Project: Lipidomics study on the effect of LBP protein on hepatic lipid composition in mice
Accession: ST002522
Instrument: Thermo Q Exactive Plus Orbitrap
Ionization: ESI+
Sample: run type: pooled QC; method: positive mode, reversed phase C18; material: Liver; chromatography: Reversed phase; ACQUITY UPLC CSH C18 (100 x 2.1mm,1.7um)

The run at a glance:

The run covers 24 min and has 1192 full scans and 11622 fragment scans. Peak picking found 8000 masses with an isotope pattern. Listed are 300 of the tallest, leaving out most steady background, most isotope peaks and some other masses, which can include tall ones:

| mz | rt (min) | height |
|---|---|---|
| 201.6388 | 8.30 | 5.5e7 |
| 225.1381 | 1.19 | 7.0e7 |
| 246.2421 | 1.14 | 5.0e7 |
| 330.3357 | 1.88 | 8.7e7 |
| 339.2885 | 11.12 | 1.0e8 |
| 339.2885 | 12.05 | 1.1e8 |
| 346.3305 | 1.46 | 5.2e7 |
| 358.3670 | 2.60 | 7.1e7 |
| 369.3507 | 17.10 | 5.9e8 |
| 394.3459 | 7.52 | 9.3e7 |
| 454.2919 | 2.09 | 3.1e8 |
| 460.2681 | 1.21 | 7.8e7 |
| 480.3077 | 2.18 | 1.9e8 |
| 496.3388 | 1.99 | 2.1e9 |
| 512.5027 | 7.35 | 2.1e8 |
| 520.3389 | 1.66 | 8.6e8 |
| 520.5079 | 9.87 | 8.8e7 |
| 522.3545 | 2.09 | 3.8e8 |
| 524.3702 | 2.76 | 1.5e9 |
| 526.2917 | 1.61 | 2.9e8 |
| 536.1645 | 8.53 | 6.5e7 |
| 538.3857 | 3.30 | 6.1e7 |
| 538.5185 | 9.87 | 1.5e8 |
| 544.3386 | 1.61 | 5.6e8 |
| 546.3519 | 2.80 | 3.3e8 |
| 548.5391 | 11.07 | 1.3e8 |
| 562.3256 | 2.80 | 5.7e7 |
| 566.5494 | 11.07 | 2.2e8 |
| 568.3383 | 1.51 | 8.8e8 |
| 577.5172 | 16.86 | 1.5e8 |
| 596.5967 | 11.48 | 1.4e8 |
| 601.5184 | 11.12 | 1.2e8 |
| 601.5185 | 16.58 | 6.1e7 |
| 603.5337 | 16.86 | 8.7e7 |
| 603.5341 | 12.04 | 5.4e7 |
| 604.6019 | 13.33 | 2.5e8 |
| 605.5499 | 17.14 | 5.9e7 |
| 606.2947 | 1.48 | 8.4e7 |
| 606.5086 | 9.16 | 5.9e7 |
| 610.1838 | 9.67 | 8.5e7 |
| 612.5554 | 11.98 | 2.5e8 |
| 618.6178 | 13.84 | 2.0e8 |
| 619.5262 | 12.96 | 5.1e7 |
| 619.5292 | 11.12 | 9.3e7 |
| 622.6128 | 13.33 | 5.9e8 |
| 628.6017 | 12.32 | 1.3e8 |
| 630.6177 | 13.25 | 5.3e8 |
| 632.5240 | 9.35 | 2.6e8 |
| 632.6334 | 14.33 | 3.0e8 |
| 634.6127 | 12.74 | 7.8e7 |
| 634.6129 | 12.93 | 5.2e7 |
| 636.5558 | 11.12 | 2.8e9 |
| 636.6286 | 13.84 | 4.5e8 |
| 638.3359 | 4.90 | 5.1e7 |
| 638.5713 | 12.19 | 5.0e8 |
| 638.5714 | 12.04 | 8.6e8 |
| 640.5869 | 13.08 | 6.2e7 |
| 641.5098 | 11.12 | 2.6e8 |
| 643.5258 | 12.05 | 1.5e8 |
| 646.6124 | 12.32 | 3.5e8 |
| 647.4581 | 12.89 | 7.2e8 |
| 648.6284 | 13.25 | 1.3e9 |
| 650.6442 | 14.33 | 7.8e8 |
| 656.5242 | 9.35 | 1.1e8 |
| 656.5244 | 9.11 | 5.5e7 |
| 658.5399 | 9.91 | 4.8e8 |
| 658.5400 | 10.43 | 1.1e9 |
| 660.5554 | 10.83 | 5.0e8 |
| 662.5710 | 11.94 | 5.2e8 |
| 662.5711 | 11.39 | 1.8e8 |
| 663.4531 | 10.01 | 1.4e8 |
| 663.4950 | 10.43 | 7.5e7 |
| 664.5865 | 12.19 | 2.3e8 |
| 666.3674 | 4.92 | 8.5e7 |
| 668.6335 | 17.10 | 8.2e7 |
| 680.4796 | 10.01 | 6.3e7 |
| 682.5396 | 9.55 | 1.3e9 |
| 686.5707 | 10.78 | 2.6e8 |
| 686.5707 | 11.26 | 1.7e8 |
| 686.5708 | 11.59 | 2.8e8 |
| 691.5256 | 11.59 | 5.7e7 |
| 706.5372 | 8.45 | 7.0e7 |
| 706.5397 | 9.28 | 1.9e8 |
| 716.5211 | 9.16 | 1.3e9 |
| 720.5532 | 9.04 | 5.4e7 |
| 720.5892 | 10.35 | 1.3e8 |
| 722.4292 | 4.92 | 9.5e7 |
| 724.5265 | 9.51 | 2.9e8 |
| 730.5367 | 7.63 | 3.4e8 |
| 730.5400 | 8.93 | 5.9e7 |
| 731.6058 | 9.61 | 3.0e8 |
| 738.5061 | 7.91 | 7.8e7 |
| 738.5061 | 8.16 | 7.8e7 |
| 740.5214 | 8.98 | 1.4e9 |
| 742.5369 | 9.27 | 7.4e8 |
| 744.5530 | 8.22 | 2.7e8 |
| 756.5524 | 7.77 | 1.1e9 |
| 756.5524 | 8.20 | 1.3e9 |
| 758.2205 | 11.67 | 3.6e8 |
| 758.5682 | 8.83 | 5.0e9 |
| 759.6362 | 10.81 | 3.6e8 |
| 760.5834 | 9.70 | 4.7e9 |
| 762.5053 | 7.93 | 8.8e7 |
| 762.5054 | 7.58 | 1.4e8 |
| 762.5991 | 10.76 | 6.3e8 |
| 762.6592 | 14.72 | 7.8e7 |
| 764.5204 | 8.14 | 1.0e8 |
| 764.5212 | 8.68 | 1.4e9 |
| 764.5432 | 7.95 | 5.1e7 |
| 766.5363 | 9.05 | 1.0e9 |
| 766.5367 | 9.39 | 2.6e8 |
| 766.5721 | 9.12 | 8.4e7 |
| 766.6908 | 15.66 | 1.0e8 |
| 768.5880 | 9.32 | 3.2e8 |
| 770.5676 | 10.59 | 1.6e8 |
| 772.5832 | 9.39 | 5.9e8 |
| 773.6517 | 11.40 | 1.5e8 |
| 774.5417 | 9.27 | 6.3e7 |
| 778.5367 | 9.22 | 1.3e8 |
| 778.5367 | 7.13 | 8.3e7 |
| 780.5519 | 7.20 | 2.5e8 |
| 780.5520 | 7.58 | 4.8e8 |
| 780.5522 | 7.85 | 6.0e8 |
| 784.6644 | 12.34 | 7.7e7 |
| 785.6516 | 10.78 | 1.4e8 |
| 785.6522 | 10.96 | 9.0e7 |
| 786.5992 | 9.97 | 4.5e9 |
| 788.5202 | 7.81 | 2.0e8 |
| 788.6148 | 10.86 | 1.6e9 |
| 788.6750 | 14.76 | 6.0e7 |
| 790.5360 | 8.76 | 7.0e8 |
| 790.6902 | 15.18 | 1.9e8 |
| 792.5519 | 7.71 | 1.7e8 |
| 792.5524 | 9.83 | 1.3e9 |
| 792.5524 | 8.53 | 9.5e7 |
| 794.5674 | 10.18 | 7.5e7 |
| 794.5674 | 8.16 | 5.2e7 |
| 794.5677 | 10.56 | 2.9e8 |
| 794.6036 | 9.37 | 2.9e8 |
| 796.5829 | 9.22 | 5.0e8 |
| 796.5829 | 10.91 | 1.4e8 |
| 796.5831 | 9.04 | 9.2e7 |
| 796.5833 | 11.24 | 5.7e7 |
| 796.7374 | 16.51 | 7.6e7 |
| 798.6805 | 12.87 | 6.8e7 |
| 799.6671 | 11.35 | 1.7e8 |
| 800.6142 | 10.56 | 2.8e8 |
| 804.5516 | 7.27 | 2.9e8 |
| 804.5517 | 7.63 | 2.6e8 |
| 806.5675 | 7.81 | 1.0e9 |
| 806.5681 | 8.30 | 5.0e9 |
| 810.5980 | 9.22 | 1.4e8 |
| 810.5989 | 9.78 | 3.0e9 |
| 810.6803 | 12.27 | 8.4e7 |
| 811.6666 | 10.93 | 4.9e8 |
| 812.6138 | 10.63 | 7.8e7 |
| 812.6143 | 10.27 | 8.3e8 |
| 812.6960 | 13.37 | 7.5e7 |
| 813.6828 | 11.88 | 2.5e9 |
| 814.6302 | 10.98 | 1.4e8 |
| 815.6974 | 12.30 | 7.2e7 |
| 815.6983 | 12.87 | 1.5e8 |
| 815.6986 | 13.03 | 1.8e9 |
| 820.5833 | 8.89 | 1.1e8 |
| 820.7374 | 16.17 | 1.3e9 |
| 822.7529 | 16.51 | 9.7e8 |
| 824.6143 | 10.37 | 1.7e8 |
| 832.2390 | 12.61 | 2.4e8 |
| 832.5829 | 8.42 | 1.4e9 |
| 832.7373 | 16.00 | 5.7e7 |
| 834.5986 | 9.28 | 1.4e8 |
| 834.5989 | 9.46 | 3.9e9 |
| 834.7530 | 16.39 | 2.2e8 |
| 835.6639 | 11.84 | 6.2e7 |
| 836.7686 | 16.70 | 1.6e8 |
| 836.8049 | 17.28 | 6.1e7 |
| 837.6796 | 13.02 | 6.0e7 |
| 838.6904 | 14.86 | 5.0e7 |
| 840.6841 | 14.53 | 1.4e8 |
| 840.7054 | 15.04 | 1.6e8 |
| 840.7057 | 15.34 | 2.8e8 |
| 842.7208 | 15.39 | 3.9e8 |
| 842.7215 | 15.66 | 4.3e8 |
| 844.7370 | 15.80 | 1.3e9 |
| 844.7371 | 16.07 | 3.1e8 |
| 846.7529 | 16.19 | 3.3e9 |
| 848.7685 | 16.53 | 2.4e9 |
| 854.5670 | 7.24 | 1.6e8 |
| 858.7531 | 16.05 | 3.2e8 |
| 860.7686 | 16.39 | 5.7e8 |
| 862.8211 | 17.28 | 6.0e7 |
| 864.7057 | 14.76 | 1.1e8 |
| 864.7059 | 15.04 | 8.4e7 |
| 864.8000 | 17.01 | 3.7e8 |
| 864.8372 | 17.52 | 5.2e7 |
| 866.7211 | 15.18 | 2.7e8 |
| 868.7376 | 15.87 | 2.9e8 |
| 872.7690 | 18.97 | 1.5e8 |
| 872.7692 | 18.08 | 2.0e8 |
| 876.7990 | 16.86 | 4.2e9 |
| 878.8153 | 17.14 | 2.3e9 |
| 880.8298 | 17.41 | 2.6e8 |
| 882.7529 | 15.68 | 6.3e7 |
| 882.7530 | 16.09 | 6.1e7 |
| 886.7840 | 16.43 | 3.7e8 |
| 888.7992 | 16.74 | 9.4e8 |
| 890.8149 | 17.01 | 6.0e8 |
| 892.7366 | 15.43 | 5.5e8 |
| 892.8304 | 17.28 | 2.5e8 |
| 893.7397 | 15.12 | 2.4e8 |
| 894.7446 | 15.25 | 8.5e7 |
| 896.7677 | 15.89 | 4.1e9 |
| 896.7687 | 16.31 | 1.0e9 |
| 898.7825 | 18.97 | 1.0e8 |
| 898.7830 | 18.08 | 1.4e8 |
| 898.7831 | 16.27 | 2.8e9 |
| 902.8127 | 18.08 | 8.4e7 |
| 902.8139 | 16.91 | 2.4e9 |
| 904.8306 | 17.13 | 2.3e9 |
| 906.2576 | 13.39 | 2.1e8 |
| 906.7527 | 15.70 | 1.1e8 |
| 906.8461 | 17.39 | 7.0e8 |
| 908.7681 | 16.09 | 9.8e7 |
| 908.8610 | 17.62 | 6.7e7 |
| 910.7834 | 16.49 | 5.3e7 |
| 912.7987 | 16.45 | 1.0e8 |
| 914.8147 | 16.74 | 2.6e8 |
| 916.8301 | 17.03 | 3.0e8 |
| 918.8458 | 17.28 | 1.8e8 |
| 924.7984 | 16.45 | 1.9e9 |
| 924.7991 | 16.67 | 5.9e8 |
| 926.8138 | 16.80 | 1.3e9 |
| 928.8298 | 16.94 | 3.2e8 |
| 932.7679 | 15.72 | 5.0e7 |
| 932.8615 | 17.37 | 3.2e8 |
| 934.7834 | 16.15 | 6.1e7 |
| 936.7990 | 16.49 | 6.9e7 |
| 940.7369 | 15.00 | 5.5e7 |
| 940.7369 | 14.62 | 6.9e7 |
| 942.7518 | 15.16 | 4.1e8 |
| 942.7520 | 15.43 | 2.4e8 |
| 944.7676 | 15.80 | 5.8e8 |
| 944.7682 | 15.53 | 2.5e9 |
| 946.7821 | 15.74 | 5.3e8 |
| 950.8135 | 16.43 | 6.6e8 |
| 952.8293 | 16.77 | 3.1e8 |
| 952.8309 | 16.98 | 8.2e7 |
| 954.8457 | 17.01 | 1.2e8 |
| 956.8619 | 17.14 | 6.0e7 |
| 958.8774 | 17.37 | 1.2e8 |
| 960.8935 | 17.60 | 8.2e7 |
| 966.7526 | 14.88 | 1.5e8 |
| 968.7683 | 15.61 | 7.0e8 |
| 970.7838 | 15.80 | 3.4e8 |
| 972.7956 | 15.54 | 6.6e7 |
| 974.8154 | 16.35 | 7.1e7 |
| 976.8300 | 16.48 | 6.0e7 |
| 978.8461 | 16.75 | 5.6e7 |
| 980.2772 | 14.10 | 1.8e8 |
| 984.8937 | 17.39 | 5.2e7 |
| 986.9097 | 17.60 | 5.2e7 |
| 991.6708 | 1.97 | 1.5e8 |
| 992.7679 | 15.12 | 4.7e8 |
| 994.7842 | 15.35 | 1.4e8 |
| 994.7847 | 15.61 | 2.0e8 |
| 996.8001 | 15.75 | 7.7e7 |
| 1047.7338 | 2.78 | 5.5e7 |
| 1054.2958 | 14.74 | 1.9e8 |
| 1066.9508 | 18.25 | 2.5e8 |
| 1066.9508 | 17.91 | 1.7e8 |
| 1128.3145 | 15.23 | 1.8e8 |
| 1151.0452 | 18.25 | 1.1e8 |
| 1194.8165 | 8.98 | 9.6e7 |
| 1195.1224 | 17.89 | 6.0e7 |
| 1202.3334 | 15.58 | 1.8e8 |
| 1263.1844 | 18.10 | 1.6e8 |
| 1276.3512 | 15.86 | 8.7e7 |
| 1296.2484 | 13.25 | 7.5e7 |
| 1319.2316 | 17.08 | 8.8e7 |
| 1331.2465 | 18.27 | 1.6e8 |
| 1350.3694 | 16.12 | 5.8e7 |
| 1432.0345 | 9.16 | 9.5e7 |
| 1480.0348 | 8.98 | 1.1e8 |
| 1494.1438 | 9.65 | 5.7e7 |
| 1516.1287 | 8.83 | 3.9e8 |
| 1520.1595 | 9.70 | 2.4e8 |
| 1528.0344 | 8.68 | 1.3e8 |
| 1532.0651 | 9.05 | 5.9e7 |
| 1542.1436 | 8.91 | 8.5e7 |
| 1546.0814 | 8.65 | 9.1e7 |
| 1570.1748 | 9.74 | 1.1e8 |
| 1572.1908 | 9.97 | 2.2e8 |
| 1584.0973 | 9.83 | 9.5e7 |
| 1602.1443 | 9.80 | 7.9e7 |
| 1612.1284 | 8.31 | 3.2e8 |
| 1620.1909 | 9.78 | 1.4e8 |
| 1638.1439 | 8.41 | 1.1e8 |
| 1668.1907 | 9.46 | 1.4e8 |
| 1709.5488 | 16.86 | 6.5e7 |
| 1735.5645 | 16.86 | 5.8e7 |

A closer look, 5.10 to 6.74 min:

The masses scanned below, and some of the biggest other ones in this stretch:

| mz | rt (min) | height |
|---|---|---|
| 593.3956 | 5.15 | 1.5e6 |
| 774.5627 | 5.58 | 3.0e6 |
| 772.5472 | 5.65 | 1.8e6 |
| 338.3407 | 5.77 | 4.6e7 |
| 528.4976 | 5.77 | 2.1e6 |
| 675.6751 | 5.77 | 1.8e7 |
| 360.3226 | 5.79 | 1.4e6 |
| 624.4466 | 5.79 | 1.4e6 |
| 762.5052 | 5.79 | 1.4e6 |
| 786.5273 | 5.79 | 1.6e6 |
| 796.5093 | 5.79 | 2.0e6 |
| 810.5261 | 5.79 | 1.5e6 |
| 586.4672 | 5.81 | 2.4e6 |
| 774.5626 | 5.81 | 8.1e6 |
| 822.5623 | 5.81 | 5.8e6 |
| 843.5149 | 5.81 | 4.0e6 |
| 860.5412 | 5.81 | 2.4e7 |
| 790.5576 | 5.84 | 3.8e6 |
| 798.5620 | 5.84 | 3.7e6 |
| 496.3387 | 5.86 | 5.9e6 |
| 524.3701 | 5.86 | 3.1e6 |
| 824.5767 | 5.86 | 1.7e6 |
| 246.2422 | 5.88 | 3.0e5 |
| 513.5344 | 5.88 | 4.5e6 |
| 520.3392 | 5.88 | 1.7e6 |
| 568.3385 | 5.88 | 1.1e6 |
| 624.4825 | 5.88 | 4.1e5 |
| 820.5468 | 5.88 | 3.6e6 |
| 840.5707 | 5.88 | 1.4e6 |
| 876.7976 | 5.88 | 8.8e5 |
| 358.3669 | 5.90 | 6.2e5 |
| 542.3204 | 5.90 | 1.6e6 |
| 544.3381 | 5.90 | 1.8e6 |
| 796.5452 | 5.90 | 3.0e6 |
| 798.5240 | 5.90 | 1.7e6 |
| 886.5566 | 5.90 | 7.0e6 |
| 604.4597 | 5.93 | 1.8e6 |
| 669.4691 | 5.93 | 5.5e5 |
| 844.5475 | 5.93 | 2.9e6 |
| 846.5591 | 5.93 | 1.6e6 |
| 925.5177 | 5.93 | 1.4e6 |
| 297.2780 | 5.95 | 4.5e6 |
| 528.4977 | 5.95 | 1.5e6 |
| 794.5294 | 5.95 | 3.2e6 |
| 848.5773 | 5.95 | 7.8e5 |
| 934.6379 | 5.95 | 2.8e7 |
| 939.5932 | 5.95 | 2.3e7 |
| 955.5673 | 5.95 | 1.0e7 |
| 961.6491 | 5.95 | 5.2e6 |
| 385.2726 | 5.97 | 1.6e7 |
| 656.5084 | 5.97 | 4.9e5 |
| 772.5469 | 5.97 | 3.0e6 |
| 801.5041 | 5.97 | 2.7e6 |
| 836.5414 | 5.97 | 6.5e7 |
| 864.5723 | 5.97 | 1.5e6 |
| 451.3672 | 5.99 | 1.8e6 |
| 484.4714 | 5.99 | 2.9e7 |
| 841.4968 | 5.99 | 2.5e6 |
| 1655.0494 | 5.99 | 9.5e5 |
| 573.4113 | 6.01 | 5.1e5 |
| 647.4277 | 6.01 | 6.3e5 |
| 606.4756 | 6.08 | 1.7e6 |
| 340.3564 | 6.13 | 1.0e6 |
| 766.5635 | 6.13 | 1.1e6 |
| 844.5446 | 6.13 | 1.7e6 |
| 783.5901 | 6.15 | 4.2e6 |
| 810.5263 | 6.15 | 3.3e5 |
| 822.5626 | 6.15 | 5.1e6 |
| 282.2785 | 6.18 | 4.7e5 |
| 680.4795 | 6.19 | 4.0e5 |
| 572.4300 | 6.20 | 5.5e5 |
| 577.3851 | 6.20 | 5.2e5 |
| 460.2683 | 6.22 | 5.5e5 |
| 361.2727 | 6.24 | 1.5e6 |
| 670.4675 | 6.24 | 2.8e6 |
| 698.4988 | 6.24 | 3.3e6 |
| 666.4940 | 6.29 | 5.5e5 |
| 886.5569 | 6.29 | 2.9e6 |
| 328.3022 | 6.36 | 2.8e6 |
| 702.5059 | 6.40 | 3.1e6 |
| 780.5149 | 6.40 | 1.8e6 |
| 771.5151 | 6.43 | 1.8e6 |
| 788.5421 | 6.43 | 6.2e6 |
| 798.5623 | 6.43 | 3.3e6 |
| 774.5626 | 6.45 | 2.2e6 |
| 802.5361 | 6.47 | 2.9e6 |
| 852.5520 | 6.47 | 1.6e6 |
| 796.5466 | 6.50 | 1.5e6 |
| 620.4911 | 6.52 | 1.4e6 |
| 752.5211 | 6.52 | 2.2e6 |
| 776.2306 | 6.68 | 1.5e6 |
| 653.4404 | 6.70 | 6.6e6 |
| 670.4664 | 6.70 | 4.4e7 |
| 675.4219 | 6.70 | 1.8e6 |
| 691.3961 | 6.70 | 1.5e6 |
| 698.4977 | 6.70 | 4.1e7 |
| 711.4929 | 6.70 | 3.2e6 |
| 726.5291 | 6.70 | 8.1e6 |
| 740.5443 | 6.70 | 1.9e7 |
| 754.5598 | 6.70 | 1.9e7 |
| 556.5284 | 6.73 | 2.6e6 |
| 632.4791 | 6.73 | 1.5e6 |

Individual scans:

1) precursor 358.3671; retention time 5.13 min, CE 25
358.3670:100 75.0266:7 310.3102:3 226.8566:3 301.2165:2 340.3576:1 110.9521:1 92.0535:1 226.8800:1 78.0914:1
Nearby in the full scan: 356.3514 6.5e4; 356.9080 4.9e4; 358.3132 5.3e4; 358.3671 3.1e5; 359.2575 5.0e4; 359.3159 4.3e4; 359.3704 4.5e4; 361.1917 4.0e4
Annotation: Tentative composition C22H48NO2+.

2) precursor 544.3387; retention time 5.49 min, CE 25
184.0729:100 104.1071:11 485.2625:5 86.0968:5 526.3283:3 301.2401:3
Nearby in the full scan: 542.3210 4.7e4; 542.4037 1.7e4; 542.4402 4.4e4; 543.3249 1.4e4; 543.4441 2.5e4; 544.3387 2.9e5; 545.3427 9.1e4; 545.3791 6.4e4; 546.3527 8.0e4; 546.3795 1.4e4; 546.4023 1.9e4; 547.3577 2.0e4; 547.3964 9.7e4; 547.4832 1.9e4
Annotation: Lipid: LPC 20:4 (C28H50NO7P, [M+H]+). Double-bond position and branching are not determined.
Assigned peaks: 86.0968 C5H12N+; 104.1071 C5H14NO+; 184.0729 C5H15NO4P+

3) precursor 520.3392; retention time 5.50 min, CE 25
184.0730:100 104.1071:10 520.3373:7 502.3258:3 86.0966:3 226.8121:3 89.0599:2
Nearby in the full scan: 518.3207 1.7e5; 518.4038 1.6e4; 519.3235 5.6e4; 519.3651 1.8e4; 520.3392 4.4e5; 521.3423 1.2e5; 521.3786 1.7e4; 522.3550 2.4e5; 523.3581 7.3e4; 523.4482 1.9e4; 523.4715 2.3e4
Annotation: Fragments are those of a lysophosphatidylcholine. Mass fits LPC 18:2, C26H50NO7P, as [M+H]+.
Assigned peaks: 104.1071 C5H14NO+; 184.0730 C5H15NO4P+; 520.3373 precursor

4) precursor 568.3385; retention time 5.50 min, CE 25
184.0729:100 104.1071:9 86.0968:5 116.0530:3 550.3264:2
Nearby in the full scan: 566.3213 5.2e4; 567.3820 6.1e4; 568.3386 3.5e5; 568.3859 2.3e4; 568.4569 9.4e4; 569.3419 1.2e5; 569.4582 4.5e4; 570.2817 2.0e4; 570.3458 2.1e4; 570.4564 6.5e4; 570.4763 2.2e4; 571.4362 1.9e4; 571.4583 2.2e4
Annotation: lysophosphatidylcholine; LPC 22:6; C30H50NO7P; [M+H]+.
Assigned peaks: 86.0968 C5H12N+; 104.1071 C5H14NO+; 184.0729 C5H15NO4P+

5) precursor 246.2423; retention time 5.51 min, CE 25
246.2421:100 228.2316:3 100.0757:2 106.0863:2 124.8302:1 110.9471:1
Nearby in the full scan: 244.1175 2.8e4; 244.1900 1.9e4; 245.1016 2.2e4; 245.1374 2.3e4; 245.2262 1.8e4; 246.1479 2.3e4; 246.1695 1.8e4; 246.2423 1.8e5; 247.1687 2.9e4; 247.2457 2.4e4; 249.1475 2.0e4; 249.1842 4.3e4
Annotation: Composition C14H32NO2+; not identified further. Estimated probability 1.00.
Assigned peaks: 100.0757 C5H10NO+; 106.0863 C4H12NO2+; 228.2316 C14H30NO+ loss of H2O; 246.2421 precursor
Candidates for C14H28O2 [M+NH4]+, with the chance of each: Myristic acid, CCCCCCCCCCCCCC(=O)O, p=0.27; not listed, p=0.73

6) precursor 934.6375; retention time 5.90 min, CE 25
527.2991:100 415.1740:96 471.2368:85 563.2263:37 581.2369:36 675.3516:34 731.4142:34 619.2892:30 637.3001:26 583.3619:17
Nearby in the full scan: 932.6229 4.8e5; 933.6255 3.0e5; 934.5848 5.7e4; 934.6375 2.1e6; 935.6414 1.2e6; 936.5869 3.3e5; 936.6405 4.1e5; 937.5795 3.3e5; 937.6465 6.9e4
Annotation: [M+NH4]+ of C56H84O10; best candidate, uncertain: CC(C)(C)c1cc(CCC(=O)OCC(CO)(COC(=O)CCc2cc(C(C)(C)C)c(O)c(C(C)(C)C)c2)COC(=O)CCc2cc(C(C)(C)C)c(O)c(C(C)(C)C)c2)cc(C(C)(C)C)c1O. Estimated probability 0.70.
Assigned peaks: 415.1740 C23H27O7+; 471.2368 C27H35O7+; 527.2991 C31H43O7+; 581.2369 C32H37O10+; 583.3619 C35H51O7+; 637.3001 C36H45O10+
Candidates for C56H84O10 [M+NH4]+, with the chance of each: CC(C)(C)c1cc(CCC(=O)OCC(CO)(COC(=O)CCc2cc(C(C)(C)C)c(O)c(C(C)(C)C)c2)COC(=O)CCc2cc(C(C)(C)C)c(O)c(C(C)(C)C)c2)cc(C(C)(C)C)c1O, p=0.70; not listed, p=0.30

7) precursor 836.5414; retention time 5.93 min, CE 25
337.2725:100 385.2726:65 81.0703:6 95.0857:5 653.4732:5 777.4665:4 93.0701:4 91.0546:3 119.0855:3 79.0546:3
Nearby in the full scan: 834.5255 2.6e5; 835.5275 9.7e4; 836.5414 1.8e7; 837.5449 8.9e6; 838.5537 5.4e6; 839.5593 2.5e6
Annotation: Composition C46H79NO10P+; not identified further.

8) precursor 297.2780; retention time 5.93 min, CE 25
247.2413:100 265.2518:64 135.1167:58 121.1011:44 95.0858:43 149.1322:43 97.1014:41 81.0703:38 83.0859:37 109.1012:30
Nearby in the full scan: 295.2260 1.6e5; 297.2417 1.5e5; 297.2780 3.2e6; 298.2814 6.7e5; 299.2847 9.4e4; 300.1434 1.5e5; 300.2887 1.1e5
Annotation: Composition C19H37O2+; not identified further. Estimated probability 1.00.
Assigned peaks: 81.0703 C6H9+; 83.0859 C6H11+; 95.0858 C7H11+; 97.1014 C7H13+; 109.1012 C8H13+; 121.1011 C9H13+; 135.1167 C10H15+; 149.1322 C11H17+

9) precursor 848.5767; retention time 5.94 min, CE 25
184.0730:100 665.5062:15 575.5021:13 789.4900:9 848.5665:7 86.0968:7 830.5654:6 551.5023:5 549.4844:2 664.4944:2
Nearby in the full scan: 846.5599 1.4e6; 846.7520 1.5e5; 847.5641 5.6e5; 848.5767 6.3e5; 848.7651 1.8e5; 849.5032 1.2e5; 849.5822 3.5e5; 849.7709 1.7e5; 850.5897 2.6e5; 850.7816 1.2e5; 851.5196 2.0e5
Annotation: Tentative composition C46H84NNaO9P+. This ion alone may not settle the call. Estimated probability 0.74.
Assigned peaks: 86.0968 C5H12N+; 830.5654 C46H82NNaO8P+ loss of H2O

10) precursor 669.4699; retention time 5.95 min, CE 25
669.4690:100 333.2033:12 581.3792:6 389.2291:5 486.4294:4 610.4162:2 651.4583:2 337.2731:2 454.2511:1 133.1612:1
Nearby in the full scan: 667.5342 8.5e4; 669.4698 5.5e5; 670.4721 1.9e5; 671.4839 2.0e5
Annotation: Formula candidates: C36H65N2O9+, score 0.14. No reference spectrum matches.

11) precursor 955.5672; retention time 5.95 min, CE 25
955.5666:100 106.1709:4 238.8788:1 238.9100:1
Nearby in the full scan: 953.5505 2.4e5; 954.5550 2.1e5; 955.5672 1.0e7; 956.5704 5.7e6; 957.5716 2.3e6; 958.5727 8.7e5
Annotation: Appears at about the same time as scan 6, and together they fit one molecule, C56H84O10, as [M+NH4]+ there and [M+K]+ here. The ion is then C56H84KO10+.

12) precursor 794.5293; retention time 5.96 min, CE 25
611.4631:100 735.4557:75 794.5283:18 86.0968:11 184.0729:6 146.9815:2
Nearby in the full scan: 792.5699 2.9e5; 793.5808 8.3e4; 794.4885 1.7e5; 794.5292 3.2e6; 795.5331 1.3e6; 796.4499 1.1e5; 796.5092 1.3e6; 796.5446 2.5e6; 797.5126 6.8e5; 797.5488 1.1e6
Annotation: C42H78NNaO9P+; most likely C42H78NO9P as [M+Na]+. No structure assigned. Estimated probability 0.73.
Assigned peaks: 86.0968 C5H12N+; 735.4557 C39H69NaO9P+ loss of C3H9N; 794.5283 precursor

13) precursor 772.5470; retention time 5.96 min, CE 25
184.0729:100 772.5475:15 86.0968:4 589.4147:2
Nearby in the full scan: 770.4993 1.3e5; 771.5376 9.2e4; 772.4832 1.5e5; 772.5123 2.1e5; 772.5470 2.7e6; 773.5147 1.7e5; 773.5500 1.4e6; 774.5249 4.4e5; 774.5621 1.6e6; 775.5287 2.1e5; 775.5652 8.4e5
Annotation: Elutes with scan 12, and together they fit one molecule, C42H78NO9P, as [M+Na]+ there and [M+H]+ here. Likely the lipid PC 34:3;O (C42H78NO9P, [M+H]+). Estimated probability 0.87.
Assigned peaks: 86.0968 C5H12N+; 184.0729 C5H15NO4P+; 772.5475 precursor

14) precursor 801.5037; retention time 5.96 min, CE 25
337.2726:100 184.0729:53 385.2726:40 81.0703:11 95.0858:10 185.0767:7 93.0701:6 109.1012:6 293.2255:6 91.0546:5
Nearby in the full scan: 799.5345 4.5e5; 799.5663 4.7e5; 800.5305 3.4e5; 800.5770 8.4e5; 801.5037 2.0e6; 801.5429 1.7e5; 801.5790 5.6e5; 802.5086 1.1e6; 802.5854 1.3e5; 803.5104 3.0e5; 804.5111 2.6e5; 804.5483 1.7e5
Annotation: Comes out with scan 7, and the two masses fit one molecule, C46H75O10P, as [M+NH4]+ there and [M+H-H2O]+ here. Going by this scan only: By mass alone: 109.1012 C8H13+, 95.0858 C7H11+, 93.0701 C7H9+, 81.0703 C6H9+. No formula scored well. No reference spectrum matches.

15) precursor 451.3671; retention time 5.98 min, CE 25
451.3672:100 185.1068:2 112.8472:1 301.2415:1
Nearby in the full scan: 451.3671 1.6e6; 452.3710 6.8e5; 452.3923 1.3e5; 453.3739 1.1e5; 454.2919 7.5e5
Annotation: Tentative composition C30H47N2O+. Estimated probability 0.73. Likely class: Benzene and substituted derivatives.
Assigned peaks: 185.1068 C12H13N2+; 301.2415 C20H31NO+•; 451.3672 precursor

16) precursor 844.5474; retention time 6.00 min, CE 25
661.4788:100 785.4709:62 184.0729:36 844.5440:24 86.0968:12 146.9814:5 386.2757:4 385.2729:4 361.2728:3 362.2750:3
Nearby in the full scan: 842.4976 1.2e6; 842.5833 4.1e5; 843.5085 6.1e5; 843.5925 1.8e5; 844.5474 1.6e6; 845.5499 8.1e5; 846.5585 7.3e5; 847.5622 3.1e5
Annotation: Likely the lipid PC 38:6;O (C46H80NO9P, [M+Na]+). Estimated probability 0.79.
Assigned peaks: 86.0968 C5H12N+; 146.9814 C2H5NaO4P+; 785.4709 C43H71NaO9P+ loss of C3H9N; 844.5440 precursor

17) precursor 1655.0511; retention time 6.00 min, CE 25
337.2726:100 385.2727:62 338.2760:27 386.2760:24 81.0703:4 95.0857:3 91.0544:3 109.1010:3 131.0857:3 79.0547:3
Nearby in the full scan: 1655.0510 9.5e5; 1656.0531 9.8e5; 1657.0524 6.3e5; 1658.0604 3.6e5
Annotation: Comes out with scan 7, and together they fit one molecule, C46H75O10P, as [M+NH4]+ there and [2M+NH4]+ here. So this ion is probably C92H154NO20P2+.

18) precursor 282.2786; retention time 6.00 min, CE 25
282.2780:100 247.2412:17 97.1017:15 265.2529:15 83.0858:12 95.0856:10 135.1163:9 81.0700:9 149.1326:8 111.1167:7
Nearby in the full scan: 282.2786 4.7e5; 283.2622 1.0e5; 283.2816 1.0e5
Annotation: Composition C18H36NO+; not identified further. Estimated probability 1.00.
Assigned peaks: 81.0700 C6H9+; 83.0858 C6H11+; 95.0856 C7H11+; 97.1017 C7H13+; 111.1167 C8H15+; 135.1163 C10H15+; 149.1326 C11H17+; 265.2529 C18H33O+ loss of NH3; 282.2780 precursor

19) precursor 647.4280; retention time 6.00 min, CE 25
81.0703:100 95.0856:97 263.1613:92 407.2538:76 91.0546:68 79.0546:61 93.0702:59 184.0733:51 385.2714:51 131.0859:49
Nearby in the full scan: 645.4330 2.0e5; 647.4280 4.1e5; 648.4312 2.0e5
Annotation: By mass alone: 131.0859 C10H11+, 95.0856 C7H11+, 93.0702 C7H9+, 91.0546 C7H7+, 81.0703 C6H9+, 79.0546 C6H7+. No formula scored well. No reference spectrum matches.

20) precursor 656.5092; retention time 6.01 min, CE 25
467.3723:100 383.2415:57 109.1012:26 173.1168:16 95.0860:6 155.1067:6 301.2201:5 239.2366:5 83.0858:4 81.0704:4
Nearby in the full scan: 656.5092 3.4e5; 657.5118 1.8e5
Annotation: Tentative composition C37H70NO8+.
Assigned peaks: 83.0858 C6H11+; 95.0860 C7H11+; 109.1012 C8H13+; 155.1067 C9H15O2+; 173.1168 C9H17O3+; 239.2366 C16H31O+; 467.3723 C28H51O5+

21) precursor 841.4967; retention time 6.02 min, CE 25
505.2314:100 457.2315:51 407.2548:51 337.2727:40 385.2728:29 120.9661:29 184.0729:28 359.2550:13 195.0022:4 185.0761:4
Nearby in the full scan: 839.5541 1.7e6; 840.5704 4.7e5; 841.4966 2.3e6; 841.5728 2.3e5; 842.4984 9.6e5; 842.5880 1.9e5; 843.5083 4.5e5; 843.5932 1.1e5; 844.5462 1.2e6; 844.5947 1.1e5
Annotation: Appears at about the same time as scan 7, and together they fit one molecule, C46H75O10P, as [M+NH4]+ there and [M+Na]+ here. That would make the ion C46H75NaO10P+.
Assigned peaks: 337.2727 C19H38NaO3+; 359.2550 C21H36NaO3+; 505.2314 C25H39NaO7P+

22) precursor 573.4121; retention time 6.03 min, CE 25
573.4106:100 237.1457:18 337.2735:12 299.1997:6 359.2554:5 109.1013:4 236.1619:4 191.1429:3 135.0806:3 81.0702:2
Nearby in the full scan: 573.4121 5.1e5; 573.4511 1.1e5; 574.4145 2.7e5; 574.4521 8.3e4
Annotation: Tentative composition C30H62KO7+. This ion alone may not settle the call.

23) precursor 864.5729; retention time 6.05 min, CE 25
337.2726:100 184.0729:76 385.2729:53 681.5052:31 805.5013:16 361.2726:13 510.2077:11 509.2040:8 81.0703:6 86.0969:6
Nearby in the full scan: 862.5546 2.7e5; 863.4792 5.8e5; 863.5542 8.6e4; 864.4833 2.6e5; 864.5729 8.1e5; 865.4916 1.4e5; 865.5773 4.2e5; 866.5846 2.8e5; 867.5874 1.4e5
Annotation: Neutral losses: C3H9N to 805.5013. By mass alone: 86.0969 C5H12N+, 81.0703 C6H9+. No formula scored well. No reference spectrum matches.

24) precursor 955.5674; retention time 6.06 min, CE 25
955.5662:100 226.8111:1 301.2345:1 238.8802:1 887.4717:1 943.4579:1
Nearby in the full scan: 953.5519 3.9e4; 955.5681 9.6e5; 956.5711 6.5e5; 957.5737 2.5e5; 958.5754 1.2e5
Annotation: Elutes with scan 6, and the two masses fit one molecule, C56H84O10, as [M+NH4]+ there and [M+K]+ here. The ion is then C56H84KO10+.

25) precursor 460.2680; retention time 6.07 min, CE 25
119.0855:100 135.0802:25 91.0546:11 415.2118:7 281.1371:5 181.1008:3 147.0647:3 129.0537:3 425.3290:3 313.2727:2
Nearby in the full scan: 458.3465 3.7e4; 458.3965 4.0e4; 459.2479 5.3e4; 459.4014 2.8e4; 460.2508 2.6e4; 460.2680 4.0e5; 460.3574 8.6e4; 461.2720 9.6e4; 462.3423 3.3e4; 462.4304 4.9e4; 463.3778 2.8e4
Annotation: By mass alone: 119.0855 C9H11+, 91.0546 C7H7+. No formula scored well. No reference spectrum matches.

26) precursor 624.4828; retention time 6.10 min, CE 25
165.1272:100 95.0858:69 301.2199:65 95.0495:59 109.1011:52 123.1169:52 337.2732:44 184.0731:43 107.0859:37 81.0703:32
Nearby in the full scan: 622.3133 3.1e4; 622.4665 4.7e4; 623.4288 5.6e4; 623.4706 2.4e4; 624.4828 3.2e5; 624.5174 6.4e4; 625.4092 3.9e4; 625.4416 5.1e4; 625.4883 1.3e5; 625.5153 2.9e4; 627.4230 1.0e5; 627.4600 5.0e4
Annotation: By mass alone: 123.1169 C9H15+, 109.1011 C8H13+, 107.0859 C8H11+, 95.0858 C7H11+, 95.0495 C6H7O+, 81.0703 C6H9+. No formula scored well. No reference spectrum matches.

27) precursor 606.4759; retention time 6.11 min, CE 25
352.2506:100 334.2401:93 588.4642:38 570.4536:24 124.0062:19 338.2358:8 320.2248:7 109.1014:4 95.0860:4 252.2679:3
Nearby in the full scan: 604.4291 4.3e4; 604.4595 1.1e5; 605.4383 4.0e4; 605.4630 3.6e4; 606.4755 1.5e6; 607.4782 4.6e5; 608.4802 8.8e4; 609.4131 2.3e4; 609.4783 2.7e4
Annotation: C33H68NO6S+; most likely C33H67NO6S as [M+H]+. No structure assigned. Estimated probability 0.85.
Assigned peaks: 124.0062 C2H6NO3S+; 320.2248 C16H34NO3S+; 338.2358 C16H36NO4S+; 352.2506 C17H38NO4S+; 570.4536 C33H64NO4S+ loss of 2 H2O; 588.4642 C33H66NO5S+ loss of H2O
Candidates for C33H67NO6S [M+H]+, with the chance of each: CC(C)CCCCCCCCCCCC(O)C(=O)NC(CS(=O)(=O)O)C(O)CCCCCCCCCCCC(C)C (in silico), p=0.07; CCCCCCCCCCCCCCC(O)C(=O)NC(CS(=O)(=O)O)C(O)CCCCCCCCCCCCCC, p=0.04; not listed, p=0.89

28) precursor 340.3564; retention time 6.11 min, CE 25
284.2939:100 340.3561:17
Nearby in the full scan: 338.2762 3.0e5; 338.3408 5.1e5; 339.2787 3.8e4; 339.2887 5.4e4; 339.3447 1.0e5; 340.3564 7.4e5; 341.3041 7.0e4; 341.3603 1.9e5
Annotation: Composition C22H46NO+; not identified further. A better scan would help confirm this.

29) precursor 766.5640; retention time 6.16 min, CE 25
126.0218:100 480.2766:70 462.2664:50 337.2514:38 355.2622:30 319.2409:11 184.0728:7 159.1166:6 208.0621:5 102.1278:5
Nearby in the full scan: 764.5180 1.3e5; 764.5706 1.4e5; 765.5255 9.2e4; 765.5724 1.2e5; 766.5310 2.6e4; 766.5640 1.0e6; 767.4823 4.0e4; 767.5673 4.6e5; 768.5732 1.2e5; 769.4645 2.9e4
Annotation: By mass alone: 159.1166 C12H15+, 102.1278 C6H16N+. No formula scored well. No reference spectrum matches.

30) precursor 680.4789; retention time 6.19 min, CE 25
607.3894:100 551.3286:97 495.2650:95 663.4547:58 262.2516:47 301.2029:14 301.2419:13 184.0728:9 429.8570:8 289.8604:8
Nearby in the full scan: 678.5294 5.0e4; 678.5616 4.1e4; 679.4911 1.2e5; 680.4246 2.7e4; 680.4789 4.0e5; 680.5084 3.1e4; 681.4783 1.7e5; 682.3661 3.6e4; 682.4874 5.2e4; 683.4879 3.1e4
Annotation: Likely Tris(2,4-di-tert-butylphenyl)phosphate, CC(C)(C)c1ccc(OP(=O)(Oc2ccc(C(C)(C)C)cc2C(C)(C)C)Oc2ccc(C(C)(C)C)cc2C(C)(C)C)c(C(C)(C)C)c1 or a close isomer (C42H63O4P, [M+NH4]+). Estimated probability 0.74. Likely class: Organic phosphoric acids and derivatives.
Assigned peaks: 184.0728 C5H15NO4P+; 301.2419 C20H31NO+•; 495.2650 C30H40O4P+; 551.3286 C34H48O4P+; 607.3894 C38H56O4P+ loss of C4H11N; 663.4547 C42H64O4P+ loss of NH3
Candidates for C42H63O4P [M+NH4]+, with the chance of each: Tris(2,4-di-tert-butylphenyl)phosphate, CC(C)(C)c1ccc(OP(=O)(Oc2ccc(C(C)(C)C)cc2C(C)(C)C)Oc2ccc(C(C)(C)C)cc2C(C)(C)C)c(C(C)(C)C)c1, p=0.35; tris(3,5-ditert-butylphenyl) phosphate, CC(C)(C)c1cc(OP(=O)(Oc2cc(C(C)(C)C)cc(C(C)(C)C)c2)Oc2cc(C(C)(C)C)cc(C(C)(C)C)c2)cc(C(C)(C)C)c1, p=0.04; not listed, p=0.61

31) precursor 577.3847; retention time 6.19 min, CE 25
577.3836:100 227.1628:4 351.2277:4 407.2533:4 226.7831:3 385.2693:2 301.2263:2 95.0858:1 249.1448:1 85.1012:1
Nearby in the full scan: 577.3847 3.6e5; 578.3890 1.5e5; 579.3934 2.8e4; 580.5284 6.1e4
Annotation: By mass alone: 95.0858 C7H11+, 85.1012 C6H13+. No formula scored well. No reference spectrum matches.

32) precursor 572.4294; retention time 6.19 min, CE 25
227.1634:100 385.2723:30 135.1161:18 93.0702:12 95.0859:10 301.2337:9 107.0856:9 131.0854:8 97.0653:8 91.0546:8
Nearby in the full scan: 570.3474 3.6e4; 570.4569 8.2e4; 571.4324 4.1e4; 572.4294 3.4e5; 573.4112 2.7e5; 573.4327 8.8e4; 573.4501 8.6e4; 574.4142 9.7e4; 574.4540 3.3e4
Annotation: Composition C35H58NO5+; not identified further.

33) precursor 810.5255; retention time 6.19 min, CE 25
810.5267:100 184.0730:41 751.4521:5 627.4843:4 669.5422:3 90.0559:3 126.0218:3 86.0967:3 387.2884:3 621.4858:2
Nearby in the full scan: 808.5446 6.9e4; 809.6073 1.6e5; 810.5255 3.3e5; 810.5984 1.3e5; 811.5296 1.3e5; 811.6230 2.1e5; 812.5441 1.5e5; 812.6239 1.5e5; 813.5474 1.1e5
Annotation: Tentative composition C44H77NO10P+. Estimated probability 0.67. Likely class: Glycerophospholipids.
Assigned peaks: 86.0967 C5H12N+; 90.0559 C3H8NO2+; 184.0730 C5H15NO4P+; 387.2884 C25H39O3+; 621.4858 C34H70O7P+; 810.5267 precursor
Candidates, with the chance of each: CCCCCC=CCC1C(=CC2OC2CCCC(=O)OC(COC(=O)CCCCCCCCCCCCCCC)COP(=O)([O-])OCC[N+](C)(C)C)C(=O)CC1O as [M+H-H2O]+, p=0.05; CCCCCC(=O)C=CC=CCCCCCCCC(=O)OC(COC(=O)CCCCCCCCc1oc(CCC)c(C)c1C)COP(=O)([O-])OCC[N+](C)(C)C as [M+H]+, p=0.05; CCCCCC=CCC1C=CC(=O)C1=CC1OC1CCCC(=O)OC(COC(=O)CCCCCCCCCCCCCCC)COP(=O)(O)OCC[N+](C)(C)C as [M]+, p=0.04; CCCCCCCCCCCCCCCC(=O)OCC(COP(=O)([O-])OCC[N+](C)(C)C)OC(=O)CCCC=CCC1C=CC(=O)C1=CC1OC1CCCCC as [M+H]+, p=0.04; PC(DiMe(9,3)/DiMe(9,3)), CCCc1oc(CCCCCCCCC(=O)OCC(COP(=O)(O)OCC[N+](C)(C)C)OC(=O)CCCCCCCCc2oc(CCC)c(C)c2C)c(C)c1C as [M]+, p=0.03; not listed, p=0.79

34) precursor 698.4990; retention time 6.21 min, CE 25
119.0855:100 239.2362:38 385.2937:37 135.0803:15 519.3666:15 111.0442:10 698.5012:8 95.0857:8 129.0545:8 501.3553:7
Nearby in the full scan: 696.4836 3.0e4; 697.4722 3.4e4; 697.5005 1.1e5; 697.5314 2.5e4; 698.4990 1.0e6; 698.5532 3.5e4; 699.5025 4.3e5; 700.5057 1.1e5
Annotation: By mass alone: 119.0855 C9H11+, 111.0442 C6H7O2+, 95.0857 C7H11+. No formula scored well. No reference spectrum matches.

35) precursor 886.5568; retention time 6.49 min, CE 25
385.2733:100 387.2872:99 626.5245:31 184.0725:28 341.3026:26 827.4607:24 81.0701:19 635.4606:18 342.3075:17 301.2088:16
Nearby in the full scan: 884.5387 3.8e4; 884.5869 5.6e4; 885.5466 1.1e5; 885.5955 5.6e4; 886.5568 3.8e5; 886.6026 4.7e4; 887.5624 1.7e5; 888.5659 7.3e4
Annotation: Composition C50H81NO10P+; not identified further. Estimated probability 0.96.
Assigned peaks: 81.0701 C6H9+; 635.4606 C41H64O3P+

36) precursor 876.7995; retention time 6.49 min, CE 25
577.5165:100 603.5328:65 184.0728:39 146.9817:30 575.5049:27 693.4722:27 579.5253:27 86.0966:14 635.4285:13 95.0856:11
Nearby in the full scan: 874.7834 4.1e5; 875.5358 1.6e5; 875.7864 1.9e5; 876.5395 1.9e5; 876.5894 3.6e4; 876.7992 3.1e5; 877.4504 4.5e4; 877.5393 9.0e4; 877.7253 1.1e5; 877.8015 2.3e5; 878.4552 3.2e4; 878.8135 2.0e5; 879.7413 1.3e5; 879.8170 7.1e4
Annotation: Formula only (level 4): ion C55H106NO6+; adduct uncertain.
Assigned peaks: 86.0966 C5H12N+; 95.0856 C7H11+; 575.5049 C37H67O4+

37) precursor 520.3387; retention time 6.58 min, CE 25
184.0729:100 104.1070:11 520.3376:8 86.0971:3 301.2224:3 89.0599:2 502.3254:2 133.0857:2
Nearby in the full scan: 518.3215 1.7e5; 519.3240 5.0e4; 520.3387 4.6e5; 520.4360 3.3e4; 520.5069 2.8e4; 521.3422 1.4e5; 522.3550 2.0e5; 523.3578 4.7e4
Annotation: Level 3: LPC 18:2 | C26H50NO7P | [M+H]+.
Assigned peaks: 104.1070 C5H14NO+; 184.0729 C5H15NO4P+; 520.3376 precursor

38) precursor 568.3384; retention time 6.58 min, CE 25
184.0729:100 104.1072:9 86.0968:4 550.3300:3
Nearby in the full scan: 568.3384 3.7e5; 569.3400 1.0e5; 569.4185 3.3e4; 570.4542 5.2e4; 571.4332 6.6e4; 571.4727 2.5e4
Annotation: lysophosphatidylcholine; LPC 22:6; C30H50NO7P; [M+H]+.
Assigned peaks: 86.0968 C5H12N+; 104.1072 C5H14NO+; 184.0729 C5H15NO4P+

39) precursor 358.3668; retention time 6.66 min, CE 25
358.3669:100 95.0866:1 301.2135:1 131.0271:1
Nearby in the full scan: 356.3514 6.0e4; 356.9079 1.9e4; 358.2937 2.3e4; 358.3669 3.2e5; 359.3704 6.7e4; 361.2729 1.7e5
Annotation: Composition C22H48NO2+; not identified further. A better scan would help confirm this.

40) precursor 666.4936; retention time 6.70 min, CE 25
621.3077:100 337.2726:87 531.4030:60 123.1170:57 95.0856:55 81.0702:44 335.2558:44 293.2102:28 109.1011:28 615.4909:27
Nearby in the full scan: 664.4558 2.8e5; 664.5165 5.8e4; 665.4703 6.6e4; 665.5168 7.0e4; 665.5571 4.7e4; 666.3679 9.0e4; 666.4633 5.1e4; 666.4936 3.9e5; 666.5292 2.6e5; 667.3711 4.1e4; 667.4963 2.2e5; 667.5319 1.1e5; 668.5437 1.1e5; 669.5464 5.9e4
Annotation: By mass alone: 123.1170 C9H15+, 109.1011 C8H13+, 95.0856 C7H11+, 81.0702 C6H9+. No formula scored well. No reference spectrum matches. The spectrum may be mixed.

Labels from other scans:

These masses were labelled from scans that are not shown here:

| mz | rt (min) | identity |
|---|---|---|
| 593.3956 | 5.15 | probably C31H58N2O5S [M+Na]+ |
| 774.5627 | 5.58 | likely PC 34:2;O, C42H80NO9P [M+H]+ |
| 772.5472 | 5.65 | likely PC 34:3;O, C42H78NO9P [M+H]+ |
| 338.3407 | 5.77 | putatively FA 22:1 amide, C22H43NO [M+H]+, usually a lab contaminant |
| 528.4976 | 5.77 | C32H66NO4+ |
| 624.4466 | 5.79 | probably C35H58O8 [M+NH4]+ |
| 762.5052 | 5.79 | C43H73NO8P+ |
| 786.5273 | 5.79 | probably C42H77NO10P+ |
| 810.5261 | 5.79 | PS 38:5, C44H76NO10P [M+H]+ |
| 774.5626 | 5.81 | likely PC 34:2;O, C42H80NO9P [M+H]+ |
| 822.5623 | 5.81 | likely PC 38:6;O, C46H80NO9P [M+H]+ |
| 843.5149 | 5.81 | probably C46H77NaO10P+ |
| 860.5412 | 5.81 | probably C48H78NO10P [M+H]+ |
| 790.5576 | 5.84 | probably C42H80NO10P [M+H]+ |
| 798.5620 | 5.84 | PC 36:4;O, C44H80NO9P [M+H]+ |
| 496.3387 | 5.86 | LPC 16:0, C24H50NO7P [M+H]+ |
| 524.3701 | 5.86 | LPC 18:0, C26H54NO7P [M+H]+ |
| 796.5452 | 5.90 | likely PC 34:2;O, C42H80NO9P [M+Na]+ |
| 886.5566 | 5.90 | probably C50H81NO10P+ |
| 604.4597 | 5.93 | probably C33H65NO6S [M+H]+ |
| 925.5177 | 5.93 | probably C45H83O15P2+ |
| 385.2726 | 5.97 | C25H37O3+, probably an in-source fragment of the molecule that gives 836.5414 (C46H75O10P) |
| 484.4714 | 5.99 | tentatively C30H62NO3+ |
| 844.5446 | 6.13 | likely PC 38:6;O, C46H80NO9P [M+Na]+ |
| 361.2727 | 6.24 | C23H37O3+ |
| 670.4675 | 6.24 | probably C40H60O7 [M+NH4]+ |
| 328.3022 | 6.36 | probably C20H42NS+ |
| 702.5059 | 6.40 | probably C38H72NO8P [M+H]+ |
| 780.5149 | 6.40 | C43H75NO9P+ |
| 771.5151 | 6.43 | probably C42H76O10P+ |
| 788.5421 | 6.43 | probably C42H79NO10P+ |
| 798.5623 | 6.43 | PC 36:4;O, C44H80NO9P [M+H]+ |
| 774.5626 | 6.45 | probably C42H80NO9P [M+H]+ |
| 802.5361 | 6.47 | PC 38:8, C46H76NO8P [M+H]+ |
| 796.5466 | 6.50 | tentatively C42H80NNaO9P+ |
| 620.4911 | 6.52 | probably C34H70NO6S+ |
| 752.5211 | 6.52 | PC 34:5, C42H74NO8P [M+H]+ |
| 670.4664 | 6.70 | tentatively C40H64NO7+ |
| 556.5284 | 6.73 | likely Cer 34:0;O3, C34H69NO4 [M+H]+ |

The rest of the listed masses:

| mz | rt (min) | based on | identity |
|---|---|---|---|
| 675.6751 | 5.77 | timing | probably [2M+H]+ of the molecule that gives 338.3407 (putatively FA 22:1 amide), usually a lab contaminant |
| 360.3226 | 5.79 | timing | probably [M+Na]+ of the molecule that gives 338.3407 (putatively FA 22:1 amide), usually a lab contaminant |
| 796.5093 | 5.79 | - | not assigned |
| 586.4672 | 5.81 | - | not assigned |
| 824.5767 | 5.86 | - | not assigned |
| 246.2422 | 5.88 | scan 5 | C14H32NO2+ |
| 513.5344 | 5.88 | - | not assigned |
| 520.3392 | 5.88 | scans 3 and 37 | LPC 18:2, C26H50NO7P [M+H]+ |
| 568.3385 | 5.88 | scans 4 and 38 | LPC 22:6, C30H50NO7P [M+H]+ |
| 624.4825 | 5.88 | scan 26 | not assigned |
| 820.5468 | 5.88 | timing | probably [M+Na]+ of the molecule that gives 798.5620 (PC 36:4;O) |
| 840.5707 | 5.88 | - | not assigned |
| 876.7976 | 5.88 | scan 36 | C55H106NO6+ |
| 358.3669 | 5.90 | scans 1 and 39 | tentatively C22H48NO2+ |
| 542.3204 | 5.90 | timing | probably [M+Na]+ of the molecule that gives 520.3392 (LPC 18:2) |
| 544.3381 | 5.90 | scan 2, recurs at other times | LPC 20:4, C28H50NO7P [M+H]+ (perhaps background, or a peak's tail) |
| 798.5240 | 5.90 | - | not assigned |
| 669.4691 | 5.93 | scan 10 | not assigned |
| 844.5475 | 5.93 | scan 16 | likely PC 38:6;O, C46H80NO9P [M+Na]+ |
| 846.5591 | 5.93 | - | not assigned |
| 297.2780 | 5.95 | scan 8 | C19H37O2+ |
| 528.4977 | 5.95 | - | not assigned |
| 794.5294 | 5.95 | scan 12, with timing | probably [M+Na]+ of the molecule that gives 772.5469 (likely PC 34:3;O) |
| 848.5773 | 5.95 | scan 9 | tentatively C46H84NNaO9P+ |
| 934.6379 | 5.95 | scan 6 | tentatively CC(C)(C)c1cc(CCC(=O)OCC(CO)(COC(=O)CCc2cc(C(C)(C)C)c(O)c(C(C)(C)C)c2)COC(=O)CCc2cc(C(C)(C)C)c(O)c(C(C)(C)C)c2)cc(C(C)(C)C)c1O, C56H84O10 [M+NH4]+, usually a lab contaminant |
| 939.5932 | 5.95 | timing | probably [M+Na]+ of the molecule that gives 934.6379 (C56H84O10), usually a lab contaminant |
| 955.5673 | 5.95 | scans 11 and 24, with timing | probably [M+K]+ of the molecule that gives 934.6379 (C56H84O10), usually a lab contaminant |
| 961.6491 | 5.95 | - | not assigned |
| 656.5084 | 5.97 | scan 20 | tentatively C37H70NO8+ |
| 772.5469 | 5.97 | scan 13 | likely PC 34:3;O, C42H78NO9P [M+H]+ |
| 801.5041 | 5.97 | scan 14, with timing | probably [M+H-H2O]+ of the molecule that gives 836.5414 (C46H75O10P) |
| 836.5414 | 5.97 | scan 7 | probably C46H79NO10P+, which with 841.4968, 801.5041, 1655.0494 and 385.2726 fits [M+NH4]+ of C46H75O10P |
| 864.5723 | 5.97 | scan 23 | not assigned |
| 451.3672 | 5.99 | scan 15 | tentatively C30H47N2O+ |
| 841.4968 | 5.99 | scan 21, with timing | probably [M+Na]+ of the molecule that gives 836.5414 (C46H75O10P) |
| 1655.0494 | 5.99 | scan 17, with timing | probably [2M+NH4]+ of the molecule that gives 836.5414 (C46H75O10P) |
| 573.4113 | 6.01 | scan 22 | tentatively C30H62KO7+ |
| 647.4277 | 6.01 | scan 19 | not assigned |
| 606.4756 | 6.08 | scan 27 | probably C33H67NO6S [M+H]+ |
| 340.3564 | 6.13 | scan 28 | probably C22H46NO+ |
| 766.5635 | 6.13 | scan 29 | not assigned |
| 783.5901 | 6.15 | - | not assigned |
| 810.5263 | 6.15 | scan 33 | tentatively C44H77NO10P+ |
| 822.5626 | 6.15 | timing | probably [M+H]+ of the molecule that gives 844.5446 (likely PC 38:6;O) |
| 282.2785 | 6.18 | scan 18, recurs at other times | C18H36NO+ (perhaps background, or a peak's tail) |
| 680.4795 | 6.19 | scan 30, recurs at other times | likely Tris(2,4-di-tert-butylphenyl)phosphate or an isomer, C42H63O4P [M+NH4]+, usually a lab contaminant (perhaps background, or a peak's tail) |
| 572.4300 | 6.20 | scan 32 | probably C35H58NO5+ |
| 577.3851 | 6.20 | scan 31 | not assigned |
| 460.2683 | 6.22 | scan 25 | not assigned |
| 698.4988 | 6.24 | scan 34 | not assigned |
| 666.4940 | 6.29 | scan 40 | not assigned |
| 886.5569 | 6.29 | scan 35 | C50H81NO10P+ |
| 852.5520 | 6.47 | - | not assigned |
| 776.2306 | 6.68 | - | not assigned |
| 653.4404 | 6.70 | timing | probably [M+H]+ of the molecule that gives 670.4664 (tentatively C40H60O7) |
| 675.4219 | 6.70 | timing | probably [M+Na]+ of the molecule that gives 670.4664 (tentatively C40H60O7) |
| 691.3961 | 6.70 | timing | probably [M+K]+ of the molecule that gives 670.4664 (tentatively C40H60O7) |
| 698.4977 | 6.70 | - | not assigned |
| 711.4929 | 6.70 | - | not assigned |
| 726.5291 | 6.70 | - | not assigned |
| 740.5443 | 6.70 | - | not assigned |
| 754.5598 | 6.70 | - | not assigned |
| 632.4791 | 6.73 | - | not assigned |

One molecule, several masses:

- At 5.77 min, 3 masses probably come from one molecule, putatively FA 22:1 amide (C22H43NO), usually a lab contaminant: 338.3407 [M+H]+, 360.3226 [M+Na]+ and 675.6751 [2M+H]+.
- At 5.84 min, 2 masses probably come from one molecule, PC 36:4;O (C44H80NO9P): 798.5620 [M+H]+ and 820.5468 [M+Na]+.
- At 5.88 min, 2 masses probably come from one molecule, LPC 18:2 (C26H50NO7P): 520.3392 [M+H]+ and 542.3204 [M+Na]+.
- At 5.95 min, 3 masses probably come from one molecule, tentatively CC(C)(C)c1cc(CCC(=O)OCC(CO)(COC(=O)CCc2cc(C(C)(C)C)c(O)c(C(C)(C)C)c2)COC(=O)CCc2cc(C(C)(C)C)c(O)c(C(C)(C)C)c2)cc(C(C)(C)C)c1O (C56H84O10), usually a lab contaminant: 934.6379 [M+NH4]+, 939.5932 [M+Na]+ and 955.5673 [M+K]+.
- At 5.97 min, 2 masses probably come from one molecule, likely PC 34:3;O (C42H78NO9P): 772.5469 [M+H]+ and 794.5294 [M+Na]+.
- At 5.97 min, 5 masses probably come from one molecule, C46H75O10P: 836.5414 [M+NH4]+, 841.4968 [M+Na]+, 801.5041 [M+H-H2O]+, 1655.0494 [2M+NH4]+ and 385.2726 fragment.
- At 6.13 min, 2 masses probably come from one molecule, likely PC 38:6;O (C46H80NO9P): 844.5446 [M+Na]+ and 822.5626 [M+H]+.
- At 6.70 min, 4 masses probably come from one molecule, C40H60O7: 670.4664 [M+NH4]+, 653.4404 [M+H]+, 675.4219 [M+Na]+ and 691.3961 [M+K]+.